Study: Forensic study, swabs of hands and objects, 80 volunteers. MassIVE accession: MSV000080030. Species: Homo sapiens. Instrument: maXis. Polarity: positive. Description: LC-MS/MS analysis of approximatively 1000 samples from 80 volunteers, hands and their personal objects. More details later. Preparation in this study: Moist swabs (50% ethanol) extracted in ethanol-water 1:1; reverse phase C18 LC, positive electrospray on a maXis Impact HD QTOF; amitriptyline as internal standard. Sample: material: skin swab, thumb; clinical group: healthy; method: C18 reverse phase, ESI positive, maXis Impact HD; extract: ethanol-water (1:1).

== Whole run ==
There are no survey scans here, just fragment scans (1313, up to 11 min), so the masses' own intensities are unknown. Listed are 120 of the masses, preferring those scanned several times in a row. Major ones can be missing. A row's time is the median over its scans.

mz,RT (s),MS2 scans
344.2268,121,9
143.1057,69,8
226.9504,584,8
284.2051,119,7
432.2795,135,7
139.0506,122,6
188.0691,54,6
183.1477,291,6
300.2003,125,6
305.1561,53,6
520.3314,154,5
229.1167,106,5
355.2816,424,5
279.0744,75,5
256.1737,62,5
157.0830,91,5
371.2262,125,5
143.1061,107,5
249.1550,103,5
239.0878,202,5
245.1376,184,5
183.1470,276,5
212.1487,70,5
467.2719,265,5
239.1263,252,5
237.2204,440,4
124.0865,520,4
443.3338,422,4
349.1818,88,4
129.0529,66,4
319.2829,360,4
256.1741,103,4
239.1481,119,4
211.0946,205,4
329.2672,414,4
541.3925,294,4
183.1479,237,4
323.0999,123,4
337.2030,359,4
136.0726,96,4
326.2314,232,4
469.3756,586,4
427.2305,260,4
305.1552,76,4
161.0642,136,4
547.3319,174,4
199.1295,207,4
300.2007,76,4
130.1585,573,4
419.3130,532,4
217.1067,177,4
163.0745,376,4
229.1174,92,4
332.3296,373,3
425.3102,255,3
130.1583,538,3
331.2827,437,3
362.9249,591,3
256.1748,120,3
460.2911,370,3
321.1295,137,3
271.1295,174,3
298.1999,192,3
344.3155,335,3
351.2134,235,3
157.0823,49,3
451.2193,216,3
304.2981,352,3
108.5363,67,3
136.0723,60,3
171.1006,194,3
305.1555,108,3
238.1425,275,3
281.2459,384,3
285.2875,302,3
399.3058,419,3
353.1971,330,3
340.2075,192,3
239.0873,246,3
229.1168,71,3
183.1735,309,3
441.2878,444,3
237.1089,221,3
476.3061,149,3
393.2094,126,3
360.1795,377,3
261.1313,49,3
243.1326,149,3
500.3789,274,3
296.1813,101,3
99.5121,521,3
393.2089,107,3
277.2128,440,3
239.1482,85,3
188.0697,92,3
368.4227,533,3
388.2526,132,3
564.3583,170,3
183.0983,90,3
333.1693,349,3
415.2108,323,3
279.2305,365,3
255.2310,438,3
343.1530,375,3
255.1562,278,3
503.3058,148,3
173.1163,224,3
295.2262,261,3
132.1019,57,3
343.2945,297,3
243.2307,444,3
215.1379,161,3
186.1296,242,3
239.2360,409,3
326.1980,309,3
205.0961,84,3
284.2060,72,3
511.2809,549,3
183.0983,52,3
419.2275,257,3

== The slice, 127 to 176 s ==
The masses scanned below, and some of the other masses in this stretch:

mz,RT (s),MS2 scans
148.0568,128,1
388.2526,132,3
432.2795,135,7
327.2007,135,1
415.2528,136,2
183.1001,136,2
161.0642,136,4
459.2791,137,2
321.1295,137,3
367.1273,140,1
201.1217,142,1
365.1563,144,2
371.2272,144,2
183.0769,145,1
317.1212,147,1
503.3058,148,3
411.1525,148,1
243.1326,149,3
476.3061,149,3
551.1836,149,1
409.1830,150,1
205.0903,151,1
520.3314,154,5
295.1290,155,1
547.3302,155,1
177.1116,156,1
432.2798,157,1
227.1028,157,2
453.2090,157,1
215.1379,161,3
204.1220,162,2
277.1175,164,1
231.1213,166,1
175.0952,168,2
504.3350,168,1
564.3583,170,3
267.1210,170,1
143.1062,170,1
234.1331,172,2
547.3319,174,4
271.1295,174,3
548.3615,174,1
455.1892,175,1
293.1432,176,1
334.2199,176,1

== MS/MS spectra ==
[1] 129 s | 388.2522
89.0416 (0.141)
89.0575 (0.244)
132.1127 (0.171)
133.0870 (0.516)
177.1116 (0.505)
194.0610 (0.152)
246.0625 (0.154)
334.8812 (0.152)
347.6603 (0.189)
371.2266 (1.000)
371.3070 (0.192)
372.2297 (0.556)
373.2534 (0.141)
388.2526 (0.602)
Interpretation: Ion formula probably C16H38NO9+. This ion alone may not settle the call. Much of the strong signal is not assigned to this ion.

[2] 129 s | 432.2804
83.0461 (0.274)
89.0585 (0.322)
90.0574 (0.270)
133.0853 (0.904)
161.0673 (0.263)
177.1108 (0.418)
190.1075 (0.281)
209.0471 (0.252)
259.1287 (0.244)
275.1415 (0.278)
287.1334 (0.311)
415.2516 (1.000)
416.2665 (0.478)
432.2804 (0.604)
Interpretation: Ion formula probably C18H42NO10+. The call may need more than this one scan.

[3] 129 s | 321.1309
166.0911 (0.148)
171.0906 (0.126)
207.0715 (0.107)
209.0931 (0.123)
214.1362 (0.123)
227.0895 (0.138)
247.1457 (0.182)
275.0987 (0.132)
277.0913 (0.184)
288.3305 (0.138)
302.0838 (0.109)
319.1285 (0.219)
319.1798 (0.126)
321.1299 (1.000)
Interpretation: Ion formula probably C12H26KO7+. This ion alone may not settle the call. Much of the strong signal is not assigned to this ion.

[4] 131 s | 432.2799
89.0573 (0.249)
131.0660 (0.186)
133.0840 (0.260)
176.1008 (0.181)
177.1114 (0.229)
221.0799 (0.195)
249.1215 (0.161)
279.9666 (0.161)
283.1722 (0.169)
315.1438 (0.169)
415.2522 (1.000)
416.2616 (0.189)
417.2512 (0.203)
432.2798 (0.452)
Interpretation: Ion formula probably C18H42NO10+. This ion alone may not settle the call. Much of the strong signal is not assigned to this ion.

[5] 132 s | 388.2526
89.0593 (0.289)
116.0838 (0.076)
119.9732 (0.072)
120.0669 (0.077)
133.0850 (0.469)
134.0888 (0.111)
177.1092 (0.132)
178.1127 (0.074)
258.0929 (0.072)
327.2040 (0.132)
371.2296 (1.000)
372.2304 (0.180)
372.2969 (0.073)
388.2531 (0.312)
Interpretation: Ion formula probably C16H38NO9+.

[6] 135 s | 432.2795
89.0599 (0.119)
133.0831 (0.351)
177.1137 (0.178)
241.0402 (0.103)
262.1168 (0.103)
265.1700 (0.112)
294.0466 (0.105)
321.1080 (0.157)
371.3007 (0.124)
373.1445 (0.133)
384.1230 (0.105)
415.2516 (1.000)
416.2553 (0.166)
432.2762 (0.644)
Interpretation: Composition C18H42NO10+; not identified further. This ion alone may not settle the call.

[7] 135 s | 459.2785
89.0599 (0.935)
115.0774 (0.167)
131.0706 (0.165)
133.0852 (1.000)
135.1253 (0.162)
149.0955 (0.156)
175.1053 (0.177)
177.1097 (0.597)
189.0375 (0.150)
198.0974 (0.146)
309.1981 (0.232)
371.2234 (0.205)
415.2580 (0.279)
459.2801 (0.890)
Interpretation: Likely decaethylene glycol, OCCOCCOCCOCCOCCOCCOCCOCCOCCOCCO (C20H42O11, [M+H]+). Much of the strong signal is not assigned to this ion.

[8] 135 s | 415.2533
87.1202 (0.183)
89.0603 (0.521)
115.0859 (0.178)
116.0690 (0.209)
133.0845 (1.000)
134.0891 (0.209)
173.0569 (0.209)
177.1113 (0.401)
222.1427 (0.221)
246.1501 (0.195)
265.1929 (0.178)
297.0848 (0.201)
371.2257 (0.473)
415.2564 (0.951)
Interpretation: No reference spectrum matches. Formula: undetermined. Small ions: 115.0859 C5H11N2O+, 89.0603 C4H9O2+. Possible markers: 89.0603 (polyethylene glycol unit).

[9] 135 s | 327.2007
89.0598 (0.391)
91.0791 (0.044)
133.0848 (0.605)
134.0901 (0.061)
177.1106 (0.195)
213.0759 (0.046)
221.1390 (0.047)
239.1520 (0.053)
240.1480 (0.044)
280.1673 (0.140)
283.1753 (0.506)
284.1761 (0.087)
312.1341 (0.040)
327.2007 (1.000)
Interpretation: [M+H]+ of C14H30O8: heptaethylene glycol, OCCOCCOCCOCCOCCOCCOCCO, or an isomer much like it. Confidence 0.91. Class: Organooxygen compounds.
Annotated peaks:
- 327.2007 C14H31O8+ (precursor)
- 283.1753 C12H27O7+ loss of C2H4O
- 221.1390 C10H21O5+
- 177.1106 C8H17O4+
- 133.0848 C6H13O3+
- 89.0598 C4H9O2+
Chance of each structure for C14H30O8 [M+H]+:
- heptaethylene glycol, OCCOCCOCCOCCOCCOCCOCCO, p=0.44
- not listed, p=0.56

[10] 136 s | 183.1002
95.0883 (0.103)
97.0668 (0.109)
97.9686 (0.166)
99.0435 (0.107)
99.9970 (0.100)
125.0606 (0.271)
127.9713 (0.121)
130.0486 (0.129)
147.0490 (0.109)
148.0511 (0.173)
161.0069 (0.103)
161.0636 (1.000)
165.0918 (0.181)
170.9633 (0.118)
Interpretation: Ion formula probably C10H15O3+. Much of the strong signal is not assigned to this ion.

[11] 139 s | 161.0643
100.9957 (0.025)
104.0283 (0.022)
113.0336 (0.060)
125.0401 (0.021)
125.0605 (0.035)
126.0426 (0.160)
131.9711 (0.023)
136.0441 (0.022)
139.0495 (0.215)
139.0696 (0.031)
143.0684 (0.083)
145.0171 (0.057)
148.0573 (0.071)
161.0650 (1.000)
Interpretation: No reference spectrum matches. Formula: undetermined. Small ions: 113.0336 C4H5N2O2+.

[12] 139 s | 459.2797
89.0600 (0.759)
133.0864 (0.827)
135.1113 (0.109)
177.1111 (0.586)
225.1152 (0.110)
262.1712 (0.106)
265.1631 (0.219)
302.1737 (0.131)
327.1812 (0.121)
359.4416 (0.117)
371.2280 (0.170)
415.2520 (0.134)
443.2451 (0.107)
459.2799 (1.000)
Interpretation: Likely decaethylene glycol, OCCOCCOCCOCCOCCOCCOCCOCCOCCOCCO (C20H42O11, [M+H]+). Confidence 0.83.
Annotated peaks:
- 459.2799 C20H43O11+ (precursor)
- 443.2451 C19H39O11+ loss of CH4
- 415.2520 C18H39O10+ loss of C2H4O
- 371.2280 C16H35O9+ (*OCCOCCOCCOCCOCCOCCOCCOCCO)
- 327.1812 C17H27O6+
- 265.1631 C12H25O6+ (*CCOCCOCCOCCOCCOCCO)
- 177.1111 C8H17O4+ (*CCOCCOCCOCCO)
- 133.0864 C6H13O3+ (*CCOCCOCCO)
- 89.0600 C4H9O2+ (*CCOCCO)
Chance of each structure for C20H42O11 [M+H]+:
- decaethylene glycol, OCCOCCOCCOCCOCCOCCOCCOCCOCCOCCO, p=0.83
- not listed, p=0.17

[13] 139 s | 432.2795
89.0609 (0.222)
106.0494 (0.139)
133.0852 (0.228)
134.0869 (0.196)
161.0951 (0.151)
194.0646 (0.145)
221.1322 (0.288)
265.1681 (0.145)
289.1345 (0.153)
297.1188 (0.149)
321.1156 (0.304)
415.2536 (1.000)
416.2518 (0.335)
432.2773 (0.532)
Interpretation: Ion formula probably C18H42NO10+. This ion alone may not settle the call. Much of the strong signal is not assigned to this ion.

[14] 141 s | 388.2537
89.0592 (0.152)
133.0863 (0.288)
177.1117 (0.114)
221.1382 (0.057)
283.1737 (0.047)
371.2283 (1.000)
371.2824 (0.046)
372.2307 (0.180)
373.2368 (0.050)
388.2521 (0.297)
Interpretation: Ion formula probably C16H38NO9+. This ion alone may not settle the call. Confidence 0.61.
Annotated peaks:
- 388.2521 C16H38NO9+ (precursor)
- 371.2283 C16H35O9+ loss of NH3
- 283.1737 C12H27O7+
- 177.1117 C8H17O4+
- 133.0863 C6H13O3+
- 89.0592 C4H9O2+

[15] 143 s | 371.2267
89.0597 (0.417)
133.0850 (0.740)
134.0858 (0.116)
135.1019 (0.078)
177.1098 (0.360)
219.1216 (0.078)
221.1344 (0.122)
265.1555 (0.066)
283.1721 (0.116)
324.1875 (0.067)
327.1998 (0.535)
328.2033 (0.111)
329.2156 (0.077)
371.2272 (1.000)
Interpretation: Composition C16H35O9+; not identified further. This scan alone may not settle the call. Confidence 0.95.
Annotated peaks:
- 371.2272 C16H35O9+ (precursor)
- 327.1998 C14H31O8+ loss of C2H4O
- 135.1019 C6H15O3+
- 133.0850 C6H13O3+
- 89.0597 C4H9O2+

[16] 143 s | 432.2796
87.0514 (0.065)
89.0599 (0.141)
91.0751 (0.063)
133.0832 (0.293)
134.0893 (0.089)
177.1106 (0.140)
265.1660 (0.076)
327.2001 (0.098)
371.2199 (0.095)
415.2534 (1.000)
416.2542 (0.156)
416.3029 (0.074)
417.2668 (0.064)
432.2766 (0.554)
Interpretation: Ion formula probably C18H42NO10+. The call may need more than this one scan. Confidence 0.65.
Annotated peaks:
- 432.2766 C18H42NO10+ (precursor)
- 415.2534 C18H39O10+ loss of NH3
- 327.2001 C14H31O8+
- 177.1106 C8H17O4+
- 91.0751 C4H11O2+
- 89.0599 C4H9O2+
Chance of each structure for C18H38O10 [M+NH4]+:
- Nonaethylene glycol, OCCOCCOCCOCCOCCOCCOCCOCCOCCO, p=0.41
- not listed, p=0.59

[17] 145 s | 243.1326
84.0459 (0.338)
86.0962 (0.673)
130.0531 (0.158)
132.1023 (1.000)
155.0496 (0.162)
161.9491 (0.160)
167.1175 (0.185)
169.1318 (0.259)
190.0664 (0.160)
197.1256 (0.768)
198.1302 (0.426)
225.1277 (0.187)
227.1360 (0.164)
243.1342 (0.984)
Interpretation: C11H19N2O4+; most likely C11H18N2O4 as [M+H]+. No structure assigned.

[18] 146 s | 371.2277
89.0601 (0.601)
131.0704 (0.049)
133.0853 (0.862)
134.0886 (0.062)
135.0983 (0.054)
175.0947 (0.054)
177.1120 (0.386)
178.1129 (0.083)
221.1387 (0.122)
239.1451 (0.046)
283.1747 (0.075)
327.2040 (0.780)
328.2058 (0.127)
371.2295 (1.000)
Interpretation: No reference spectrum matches. Ranked ion formulas (unconfirmed): C17H31N4O5+, score 0.21. Small ions: 131.0704 C6H11O3+, 89.0601 C4H9O2+. Possible markers: 89.0601 (polyethylene glycol unit).

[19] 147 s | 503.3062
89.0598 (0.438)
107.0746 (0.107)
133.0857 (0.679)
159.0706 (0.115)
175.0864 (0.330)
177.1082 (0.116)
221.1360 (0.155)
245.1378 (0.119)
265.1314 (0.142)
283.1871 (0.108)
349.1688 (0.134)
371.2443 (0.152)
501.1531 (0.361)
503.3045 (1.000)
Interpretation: Composition C22H47O12+; not identified further. This scan alone may not settle the call.

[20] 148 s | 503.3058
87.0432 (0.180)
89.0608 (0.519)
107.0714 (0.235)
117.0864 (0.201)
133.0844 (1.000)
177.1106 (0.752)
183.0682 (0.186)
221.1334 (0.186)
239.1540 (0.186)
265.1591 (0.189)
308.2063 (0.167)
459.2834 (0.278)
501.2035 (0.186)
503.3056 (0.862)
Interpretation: Composition C22H47O12+; not identified further. This scan alone may not settle the call.

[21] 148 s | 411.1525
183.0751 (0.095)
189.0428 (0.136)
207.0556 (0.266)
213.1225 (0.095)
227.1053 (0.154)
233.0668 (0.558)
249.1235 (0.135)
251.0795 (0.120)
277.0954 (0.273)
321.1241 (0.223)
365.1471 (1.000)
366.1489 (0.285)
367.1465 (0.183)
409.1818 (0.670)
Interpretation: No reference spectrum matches. Formula: undetermined. Precursor loses CH2O2 to 365.1471.

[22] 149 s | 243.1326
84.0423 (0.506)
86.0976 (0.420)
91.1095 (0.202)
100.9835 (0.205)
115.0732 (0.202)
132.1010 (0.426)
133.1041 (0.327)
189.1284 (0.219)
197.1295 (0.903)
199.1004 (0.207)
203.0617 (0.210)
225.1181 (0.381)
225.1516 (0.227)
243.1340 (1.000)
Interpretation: C11H19N2O4+; most likely C11H18N2O4 as [M+H]+. No structure assigned. Much of the strong signal is not assigned to this ion.

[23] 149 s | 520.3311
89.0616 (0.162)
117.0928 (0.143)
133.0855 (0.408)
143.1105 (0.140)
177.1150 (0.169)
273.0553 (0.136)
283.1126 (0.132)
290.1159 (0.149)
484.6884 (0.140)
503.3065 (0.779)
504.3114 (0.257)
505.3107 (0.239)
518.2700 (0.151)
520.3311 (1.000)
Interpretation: Ion formula probably C22H50NO12+.

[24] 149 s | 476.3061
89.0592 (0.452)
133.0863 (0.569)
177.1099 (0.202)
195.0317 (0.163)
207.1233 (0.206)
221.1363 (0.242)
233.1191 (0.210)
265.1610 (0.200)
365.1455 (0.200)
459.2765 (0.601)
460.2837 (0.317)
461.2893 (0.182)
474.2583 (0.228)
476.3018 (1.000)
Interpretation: Ion formula probably C20H46NO11+. This scan alone may not settle the call.

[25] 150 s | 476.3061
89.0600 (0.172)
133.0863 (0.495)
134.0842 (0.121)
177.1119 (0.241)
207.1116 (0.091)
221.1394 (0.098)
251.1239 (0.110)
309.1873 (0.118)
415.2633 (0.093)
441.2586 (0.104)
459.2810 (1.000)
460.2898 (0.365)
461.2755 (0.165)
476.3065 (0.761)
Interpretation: Likely decaethylene glycol, OCCOCCOCCOCCOCCOCCOCCOCCOCCOCCO (C20H42O11, [M+NH4]+). Confidence 0.85.
Annotated peaks:
- 476.3065 C20H46NO11+ (precursor)
- 459.2810 C20H43O11+ loss of NH3
- 177.1119 C8H17O4+ (*CCOCCOCCOCCO)
- 133.0863 C6H13O3+ (*CCOCCOCCO)
- 89.0600 C4H9O2+ (*CCOCCO)
Chance of each structure for C20H42O11 [M+NH4]+:
- decaethylene glycol, OCCOCCOCCOCCOCCOCCOCCOCCOCCOCCO, p=0.85
- not listed, p=0.15

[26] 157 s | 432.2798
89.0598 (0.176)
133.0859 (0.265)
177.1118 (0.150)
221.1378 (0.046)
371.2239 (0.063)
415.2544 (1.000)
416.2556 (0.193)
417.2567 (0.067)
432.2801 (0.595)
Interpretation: Likely Nonaethylene glycol, OCCOCCOCCOCCOCCOCCOCCOCCOCCO (C18H38O10, [M+NH4]+). Confidence 0.87. Class: Organooxygen compounds.
Annotated peaks:
- 432.2801 C18H42NO10+ (precursor)
- 415.2544 C18H39O10+ loss of NH3
- 371.2239 C16H35O9+ (*OCCOCCOCCOCCOCCOCCOCCOCCO)
- 221.1378 C10H21O5+ (*CCOCCOCCOCCOCCO)
- 177.1118 C8H17O4+ (*CCOCCOCCOCCO)
- 133.0859 C6H13O3+ (*CCOCCOCCO)
- 89.0598 C4H9O2+ (*CCOCCO)
Chance of each structure for C18H38O10 [M+NH4]+:
- Nonaethylene glycol, OCCOCCOCCOCCOCCOCCOCCOCCOCCO, p=0.87
- not listed, p=0.13

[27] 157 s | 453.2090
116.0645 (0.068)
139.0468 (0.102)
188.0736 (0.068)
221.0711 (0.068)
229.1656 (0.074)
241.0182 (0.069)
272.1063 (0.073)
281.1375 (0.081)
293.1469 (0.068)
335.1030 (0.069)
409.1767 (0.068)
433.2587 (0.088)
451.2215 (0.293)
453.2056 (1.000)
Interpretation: Comes out with scan 26, and the two masses fit one molecule, C18H38O10, as [M+NH4]+ there and [M+K]+ here. Without that clue: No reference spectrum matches. Formula: undetermined.

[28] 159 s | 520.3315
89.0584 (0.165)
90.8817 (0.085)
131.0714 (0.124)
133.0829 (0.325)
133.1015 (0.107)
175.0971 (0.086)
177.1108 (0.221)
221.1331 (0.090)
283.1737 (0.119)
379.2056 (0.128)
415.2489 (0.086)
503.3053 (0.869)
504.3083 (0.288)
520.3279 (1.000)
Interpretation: Best structure, with high confidence: undecaethylene glycol, OCCOCCOCCOCCOCCOCCOCCOCCOCCOCCOCCO (C22H46O12, [M+NH4]+). Confidence 0.95.
Annotated peaks:
- 520.3279 C22H50NO12+ (precursor)
- 503.3053 C22H47O12+ loss of NH3
- 283.1737 C12H27O7+ (*OCCOCCOCCOCCOCCOCCO)
- 221.1331 C17H17+
- 177.1108 C8H17O4+ (*CCOCCOCCOCCO)
- 175.0971 C8H15O4+
- 133.1015 C10H13+
- 89.0584 C4H9O2+ (*CCOCCO)
Chance of each structure for C22H46O12 [M+NH4]+:
- undecaethylene glycol, OCCOCCOCCOCCOCCOCCOCCOCCOCCOCCOCCO, p=0.95
- not listed, p=0.05

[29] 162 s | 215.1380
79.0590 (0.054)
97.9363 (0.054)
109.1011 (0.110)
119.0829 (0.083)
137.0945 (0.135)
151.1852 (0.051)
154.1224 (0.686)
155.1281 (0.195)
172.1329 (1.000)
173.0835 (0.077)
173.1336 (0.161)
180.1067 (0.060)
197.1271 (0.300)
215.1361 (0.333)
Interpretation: C10H19N2O3+; most likely C10H18N2O3 as [M+H]+. No structure assigned. Confidence 0.95.
Annotated peaks:
- 215.1361 C10H19N2O3+ (precursor)
- 197.1271 C10H17N2O2+ loss of H2O
- 172.1329 C9H18NO2+ loss of HNCO
- 154.1224 C9H16NO+ loss of CH3NO2
- 137.0945 C9H13O+ loss of CH6N2O2
- 109.1011 C8H13+
Chance of each structure for C10H18N2O3 [M+H]+:
- Dethiobiotin, CC1NC(=O)NC1CCCCCC(=O)O, p=0.37
- 2-[1-[(carbamoylamino)methyl]cyclohexyl]acetic acid, NC(=O)NCC1(CC(=O)O)CCCCC1, p=0.16
- not listed, p=0.47

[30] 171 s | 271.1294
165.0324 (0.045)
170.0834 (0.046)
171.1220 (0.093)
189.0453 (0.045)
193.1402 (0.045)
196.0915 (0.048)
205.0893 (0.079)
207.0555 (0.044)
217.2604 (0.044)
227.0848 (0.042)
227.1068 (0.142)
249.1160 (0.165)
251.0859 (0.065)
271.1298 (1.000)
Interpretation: Ion formula probably C15H20NaO3+.

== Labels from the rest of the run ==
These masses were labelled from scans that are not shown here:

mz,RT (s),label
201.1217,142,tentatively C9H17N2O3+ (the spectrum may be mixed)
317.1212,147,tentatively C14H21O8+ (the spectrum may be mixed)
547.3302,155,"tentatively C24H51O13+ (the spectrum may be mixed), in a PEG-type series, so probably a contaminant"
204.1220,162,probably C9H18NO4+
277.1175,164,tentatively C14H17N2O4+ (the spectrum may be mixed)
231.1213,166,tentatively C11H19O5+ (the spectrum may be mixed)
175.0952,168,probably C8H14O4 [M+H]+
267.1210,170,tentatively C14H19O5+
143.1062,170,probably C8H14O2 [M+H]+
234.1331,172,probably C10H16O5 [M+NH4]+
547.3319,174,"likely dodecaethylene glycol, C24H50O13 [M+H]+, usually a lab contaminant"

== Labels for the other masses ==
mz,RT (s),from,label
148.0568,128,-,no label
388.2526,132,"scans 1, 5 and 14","tentatively C16H38NO9+ (the spectrum may be mixed), in a PEG-type series, so probably a contaminant"
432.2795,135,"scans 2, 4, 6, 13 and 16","tentatively C18H42NO10+, in a PEG-type series, so probably a contaminant"
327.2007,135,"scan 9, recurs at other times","heptaethylene glycol or an isomer, C14H30O8 [M+H]+, usually a lab contaminant (perhaps background, or a peak's tail)"
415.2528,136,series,"likely an ethoxylated polymer, in a series with steps of C2H4O"
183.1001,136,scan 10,tentatively C10H15O3+ (the spectrum may be mixed)
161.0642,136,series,"likely an ethoxylated polymer, in a series with steps of C2H4O"
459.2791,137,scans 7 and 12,"likely decaethylene glycol, C20H42O11 [M+H]+ (the spectrum may be mixed), usually a lab contaminant"
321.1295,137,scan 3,"tentatively C12H26KO7+ (the spectrum may be mixed), in a PEG-type series, so probably a contaminant"
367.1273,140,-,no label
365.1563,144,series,"likely an ethoxylated polymer, in a series with steps of C2H4O"
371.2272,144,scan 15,"probably C16H35O9+, in a PEG-type series, so probably a contaminant"
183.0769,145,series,"likely an ethoxylated polymer, in a series with steps of C2H4O"
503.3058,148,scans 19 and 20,"probably C22H47O12+, in a PEG-type series, so probably a contaminant"
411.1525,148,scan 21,no label
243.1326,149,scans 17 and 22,probably C11H18N2O4 [M+H]+
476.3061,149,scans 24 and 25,"likely decaethylene glycol, C20H42O11 [M+NH4]+, usually a lab contaminant"
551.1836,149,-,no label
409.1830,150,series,"likely an ethoxylated polymer, in a series with steps of C2H4O"
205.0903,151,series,"likely an ethoxylated polymer, in a series with steps of C2H4O"
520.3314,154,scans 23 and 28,"undecaethylene glycol, C22H46O12 [M+NH4]+, usually a lab contaminant"
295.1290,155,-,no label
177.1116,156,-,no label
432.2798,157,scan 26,"likely Nonaethylene glycol, C18H38O10 [M+NH4]+, usually a lab contaminant"
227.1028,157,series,"likely an ethoxylated polymer, in a series with steps of C2H4O"
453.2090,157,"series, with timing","probably [M+K]+ of the molecule that gives 432.2798 (likely Nonaethylene glycol), usually a lab contaminant"
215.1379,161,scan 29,probably C10H18N2O3 [M+H]+
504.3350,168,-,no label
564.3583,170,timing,"probably [M+NH4]+ of the molecule that gives 547.3319 (likely dodecaethylene glycol), usually a lab contaminant"
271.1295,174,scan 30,tentatively C15H20NaO3+
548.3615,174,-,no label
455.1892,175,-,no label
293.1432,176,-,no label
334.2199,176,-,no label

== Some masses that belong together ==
- At 157 s, 2 masses probably come from one molecule, likely Nonaethylene glycol (C18H38O10), usually a lab contaminant: 432.2798 [M+NH4]+ and 453.2090 [M+K]+.
- At 174 s, 2 masses probably come from one molecule, likely dodecaethylene glycol (C24H50O13), usually a lab contaminant: 547.3319 [M+H]+ and 564.3583 [M+NH4]+.